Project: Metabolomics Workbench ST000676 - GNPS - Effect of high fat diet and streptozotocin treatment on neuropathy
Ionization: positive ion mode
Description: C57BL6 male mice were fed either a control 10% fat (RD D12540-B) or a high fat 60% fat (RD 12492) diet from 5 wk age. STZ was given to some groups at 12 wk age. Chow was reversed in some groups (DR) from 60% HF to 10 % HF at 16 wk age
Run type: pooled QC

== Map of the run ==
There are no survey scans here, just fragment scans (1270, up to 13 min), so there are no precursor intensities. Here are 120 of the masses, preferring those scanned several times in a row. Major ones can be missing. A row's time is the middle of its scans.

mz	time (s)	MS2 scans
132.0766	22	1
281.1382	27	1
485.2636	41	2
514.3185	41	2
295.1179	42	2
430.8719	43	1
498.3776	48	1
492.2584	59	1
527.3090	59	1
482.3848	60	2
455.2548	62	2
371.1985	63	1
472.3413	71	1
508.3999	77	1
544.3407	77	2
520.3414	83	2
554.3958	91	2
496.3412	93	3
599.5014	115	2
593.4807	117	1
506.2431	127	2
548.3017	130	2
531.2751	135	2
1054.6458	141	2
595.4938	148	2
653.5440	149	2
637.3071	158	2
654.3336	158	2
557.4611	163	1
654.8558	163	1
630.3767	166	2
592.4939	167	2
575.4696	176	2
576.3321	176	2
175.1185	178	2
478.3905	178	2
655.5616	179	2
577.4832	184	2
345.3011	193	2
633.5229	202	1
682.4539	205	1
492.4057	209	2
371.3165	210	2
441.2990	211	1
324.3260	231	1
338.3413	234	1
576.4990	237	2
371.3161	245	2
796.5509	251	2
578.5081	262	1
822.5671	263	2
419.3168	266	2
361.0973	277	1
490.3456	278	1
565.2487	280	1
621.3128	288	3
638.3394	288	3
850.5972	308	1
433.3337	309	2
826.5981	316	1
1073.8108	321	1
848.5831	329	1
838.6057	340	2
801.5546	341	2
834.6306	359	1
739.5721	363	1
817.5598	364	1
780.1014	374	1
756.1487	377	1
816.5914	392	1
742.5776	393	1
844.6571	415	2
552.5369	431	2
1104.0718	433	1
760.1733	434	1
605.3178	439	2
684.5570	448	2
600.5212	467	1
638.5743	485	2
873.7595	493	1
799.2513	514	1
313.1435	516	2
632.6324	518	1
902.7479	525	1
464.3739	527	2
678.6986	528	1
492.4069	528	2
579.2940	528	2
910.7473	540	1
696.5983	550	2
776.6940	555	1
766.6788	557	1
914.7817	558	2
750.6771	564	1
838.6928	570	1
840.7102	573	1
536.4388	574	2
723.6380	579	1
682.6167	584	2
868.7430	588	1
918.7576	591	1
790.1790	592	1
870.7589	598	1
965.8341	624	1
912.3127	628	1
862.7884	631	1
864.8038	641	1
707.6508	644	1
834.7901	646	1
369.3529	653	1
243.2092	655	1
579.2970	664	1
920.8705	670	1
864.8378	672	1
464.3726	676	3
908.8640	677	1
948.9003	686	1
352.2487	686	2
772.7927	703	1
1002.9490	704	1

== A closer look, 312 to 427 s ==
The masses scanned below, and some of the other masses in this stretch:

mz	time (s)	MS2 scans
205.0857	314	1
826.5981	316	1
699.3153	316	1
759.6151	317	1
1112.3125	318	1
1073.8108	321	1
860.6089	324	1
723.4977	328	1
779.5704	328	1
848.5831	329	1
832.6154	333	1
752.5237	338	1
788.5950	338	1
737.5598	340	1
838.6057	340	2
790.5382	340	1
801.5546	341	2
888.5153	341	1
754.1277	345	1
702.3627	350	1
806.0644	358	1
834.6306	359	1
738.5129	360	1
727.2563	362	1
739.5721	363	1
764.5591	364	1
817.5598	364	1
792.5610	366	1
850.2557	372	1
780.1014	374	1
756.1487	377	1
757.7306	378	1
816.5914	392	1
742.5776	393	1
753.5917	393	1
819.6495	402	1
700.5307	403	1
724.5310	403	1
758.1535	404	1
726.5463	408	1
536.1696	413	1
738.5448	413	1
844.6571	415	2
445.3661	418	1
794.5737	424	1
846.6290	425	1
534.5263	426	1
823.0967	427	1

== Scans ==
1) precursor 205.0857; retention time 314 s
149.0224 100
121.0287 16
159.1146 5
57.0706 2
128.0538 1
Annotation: Likely Monobutyl phthalate, CCCCOC(=O)c1ccccc1C(=O)O (C12H14O4, [M+H-H2O]+). Likely class: Benzene and substituted derivatives.
Fragment ions:
  121.0287: C7H5O2+ loss of C5H8O
  149.0224: C8H5O3+ loss of C4H8
Candidates for C12H14O4 [M+H-H2O]+, with the chance of each:
  Monobutyl phthalate, CCCCOC(=O)c1ccccc1C(=O)O (0.82)
  none of these (0.18)

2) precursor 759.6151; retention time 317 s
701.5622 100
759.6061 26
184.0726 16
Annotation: Ion formula probably C44H85N2NaO4P+.
Fragment ions:
  701.5622: C42H79NaO4P+ loss of C2H6N2
  759.6061: C44H85N2NaO4P+ precursor

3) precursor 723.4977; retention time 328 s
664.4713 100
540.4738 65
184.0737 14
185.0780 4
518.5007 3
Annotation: Ion formula probably C39H73NaO8P+. Another ion of the same compound would help confirm this.

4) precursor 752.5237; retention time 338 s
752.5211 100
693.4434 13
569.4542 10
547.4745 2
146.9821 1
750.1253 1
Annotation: Likely formula C40H76NO8P ([M+Na]+, ion C40H76NNaO8P+). Likely class: Glycerophospholipids.
Fragment ions:
  146.9821: C2H5NaO4P+
  693.4434: C37H67NaO8P+ loss of C3H9N
  752.5211: C40H76NNaO8P+ precursor

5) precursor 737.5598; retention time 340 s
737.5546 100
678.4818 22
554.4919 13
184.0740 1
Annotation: Likely formula C40H79N2O6P ([M+Na]+, ion C40H79N2NaO6P+).
Fragment ions:
  678.4818: C37H70NNaO6P+ loss of C3H9N
  737.5546: C40H79N2NaO6P+ precursor

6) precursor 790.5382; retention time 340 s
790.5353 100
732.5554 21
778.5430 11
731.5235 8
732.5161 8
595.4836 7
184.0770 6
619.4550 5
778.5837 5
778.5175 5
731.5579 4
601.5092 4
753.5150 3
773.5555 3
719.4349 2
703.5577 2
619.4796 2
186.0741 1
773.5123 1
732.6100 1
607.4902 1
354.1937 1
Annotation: Ion formula probably C43H78NNaO8P+. A better scan would help confirm this.

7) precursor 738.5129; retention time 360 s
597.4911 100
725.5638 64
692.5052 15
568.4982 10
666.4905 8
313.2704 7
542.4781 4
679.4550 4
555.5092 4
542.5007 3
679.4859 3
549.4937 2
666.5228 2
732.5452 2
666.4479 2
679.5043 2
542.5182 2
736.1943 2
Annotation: Level 3: PE 36:5 | C41H72NO8P | [M+H]+.
Fragment ions:
  542.4781: C32H64NO5+ loss of C9H9O3P
  597.4911: C39H65O4+ loss of C2H8NO4P
  692.5052: C40H71NO6P+ loss of CH2O2

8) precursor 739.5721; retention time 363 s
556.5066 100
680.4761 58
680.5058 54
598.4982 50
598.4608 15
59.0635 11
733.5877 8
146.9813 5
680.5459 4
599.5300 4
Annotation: Ion formula probably C40H81N2NaO6P+. A better scan would help confirm this.
Fragment ions:
  146.9813: C2H5NaO4P+
  598.4608: C34H65NO5P+

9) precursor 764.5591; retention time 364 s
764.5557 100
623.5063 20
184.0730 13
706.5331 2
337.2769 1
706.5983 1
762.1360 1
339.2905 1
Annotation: Lipid: PC O-36:6 (C44H78NO7P, [M+H]+).
Fragment ions:
  184.0730: C5H15NO4P+
  623.5063: C41H67O4+
  764.5557: C44H79NO7P+ precursor

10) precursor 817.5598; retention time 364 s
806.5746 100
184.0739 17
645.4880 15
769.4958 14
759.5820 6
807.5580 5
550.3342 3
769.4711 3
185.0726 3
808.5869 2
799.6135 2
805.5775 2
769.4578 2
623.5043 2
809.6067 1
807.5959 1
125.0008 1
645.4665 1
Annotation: Ion formula probably C45H80NNaO8P+. The selected precursor is its M+1 isotope peak.

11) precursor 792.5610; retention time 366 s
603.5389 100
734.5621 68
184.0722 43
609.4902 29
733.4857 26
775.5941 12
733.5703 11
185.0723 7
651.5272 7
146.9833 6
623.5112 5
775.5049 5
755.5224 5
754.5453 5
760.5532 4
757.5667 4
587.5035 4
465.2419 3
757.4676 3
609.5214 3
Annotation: Ion formula probably C45H79NO8P+.
Fragment ions:
  146.9833: C4H4O4P+
  603.5389: C42H69NO+•
  734.5621: C44H79O6P+•

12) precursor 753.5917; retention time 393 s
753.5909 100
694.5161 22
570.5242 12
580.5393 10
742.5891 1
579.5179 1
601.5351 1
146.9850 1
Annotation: Likely the lipid SM 36:1;O2 (C41H83N2O6P, [M+Na]+).
Fragment ions:
  694.5161: C38H74NNaO6P+ loss of C3H9N
  753.5909: C41H83N2NaO6P+ precursor

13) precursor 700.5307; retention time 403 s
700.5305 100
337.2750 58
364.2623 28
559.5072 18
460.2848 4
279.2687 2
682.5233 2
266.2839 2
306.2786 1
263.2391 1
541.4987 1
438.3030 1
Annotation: A weak lead: PE O-34:3, C39H74NO7P, [M+H]+.
Fragment ions:
  279.2687: C19H35O+
  337.2750: C21H37O3+
  460.2848: C23H43NO6P+
  559.5072: C37H67O3+ loss of C2H8NO4P
  700.5305: C39H75NO7P+ precursor

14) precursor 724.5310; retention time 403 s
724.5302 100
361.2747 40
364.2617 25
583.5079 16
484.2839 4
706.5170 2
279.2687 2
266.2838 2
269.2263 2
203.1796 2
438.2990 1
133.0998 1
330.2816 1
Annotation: A weak lead: PE O-36:5, C41H74NO7P, [M+H]+.
Fragment ions:
  266.2838: C18H36N+
  279.2687: C19H35O+
  361.2747: C23H37O3+
  484.2839: C25H43NO6P+
  583.5079: C39H67O3+ loss of C2H8NO4P
  706.5170: C41H73NO6P+ loss of H2O
  724.5302: C41H75NO7P+ precursor

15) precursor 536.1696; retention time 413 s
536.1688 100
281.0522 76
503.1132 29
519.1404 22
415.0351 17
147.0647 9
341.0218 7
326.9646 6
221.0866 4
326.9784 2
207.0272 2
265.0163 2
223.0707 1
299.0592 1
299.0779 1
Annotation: Likely siloxane background ion.

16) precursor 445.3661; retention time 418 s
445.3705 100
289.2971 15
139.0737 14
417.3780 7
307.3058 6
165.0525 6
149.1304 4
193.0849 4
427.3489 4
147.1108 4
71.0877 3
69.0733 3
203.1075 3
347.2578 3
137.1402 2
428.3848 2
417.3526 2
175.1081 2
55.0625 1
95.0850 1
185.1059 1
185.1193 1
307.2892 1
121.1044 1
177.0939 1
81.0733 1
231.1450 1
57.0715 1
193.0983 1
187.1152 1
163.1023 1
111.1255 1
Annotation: Ion formula probably C29H49O3+. A better scan would help confirm this.

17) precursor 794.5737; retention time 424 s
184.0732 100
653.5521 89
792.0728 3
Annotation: Ion formula probably C45H81NO8P+. Likely class: Glycerophospholipids.
Fragment ions:
  184.0732: C5H15NO4P+
  653.5521: C43H73O4+ loss of C2H8NO4P

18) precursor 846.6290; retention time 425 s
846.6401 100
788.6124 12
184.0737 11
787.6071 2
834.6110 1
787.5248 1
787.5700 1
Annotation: Ion formula probably C48H88NNaO7P+. The selected precursor is its M+2 isotope peak.

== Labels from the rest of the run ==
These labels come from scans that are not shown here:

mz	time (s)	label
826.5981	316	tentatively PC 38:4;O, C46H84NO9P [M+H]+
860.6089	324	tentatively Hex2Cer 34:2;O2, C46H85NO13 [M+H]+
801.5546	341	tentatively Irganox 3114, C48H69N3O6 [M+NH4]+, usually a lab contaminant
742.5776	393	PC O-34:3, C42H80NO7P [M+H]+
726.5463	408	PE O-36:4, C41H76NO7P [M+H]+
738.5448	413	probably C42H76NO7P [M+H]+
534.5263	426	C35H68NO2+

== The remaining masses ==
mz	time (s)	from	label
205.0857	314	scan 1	likely Monobutyl phthalate, C12H14O4 [M+H-H2O]+, usually a lab contaminant
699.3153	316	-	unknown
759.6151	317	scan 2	tentatively C44H85N2NaO4P+
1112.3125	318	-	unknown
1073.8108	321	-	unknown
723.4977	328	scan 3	tentatively C39H73NaO8P+
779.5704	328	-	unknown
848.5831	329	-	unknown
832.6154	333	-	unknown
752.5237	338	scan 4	probably C40H76NO8P [M+Na]+
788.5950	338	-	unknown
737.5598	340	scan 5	probably C40H79N2O6P [M+Na]+
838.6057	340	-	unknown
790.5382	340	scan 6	tentatively C43H78NNaO8P+
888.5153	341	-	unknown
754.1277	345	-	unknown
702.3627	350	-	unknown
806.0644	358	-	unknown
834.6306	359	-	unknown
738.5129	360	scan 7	PE 36:5, C41H72NO8P [M+H]+
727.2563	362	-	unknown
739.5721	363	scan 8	tentatively C40H81N2NaO6P+
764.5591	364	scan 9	PC O-36:6, C44H78NO7P [M+H]+
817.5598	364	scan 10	perhaps an isotope peak of C45H80NNaO8P+
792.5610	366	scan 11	tentatively C45H79NO8P+
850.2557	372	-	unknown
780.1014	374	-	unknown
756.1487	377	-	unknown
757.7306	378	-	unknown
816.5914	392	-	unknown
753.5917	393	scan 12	likely SM 36:1;O2, C41H83N2O6P [M+Na]+
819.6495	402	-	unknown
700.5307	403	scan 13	tentatively PE O-34:3, C39H74NO7P [M+H]+
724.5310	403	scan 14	tentatively PE O-36:5, C41H74NO7P [M+H]+
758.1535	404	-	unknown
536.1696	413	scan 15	probably a siloxane background ion
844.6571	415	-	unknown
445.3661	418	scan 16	tentatively C29H49O3+
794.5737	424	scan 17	tentatively C45H81NO8P+
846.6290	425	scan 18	perhaps an isotope peak of C48H88NNaO7P+
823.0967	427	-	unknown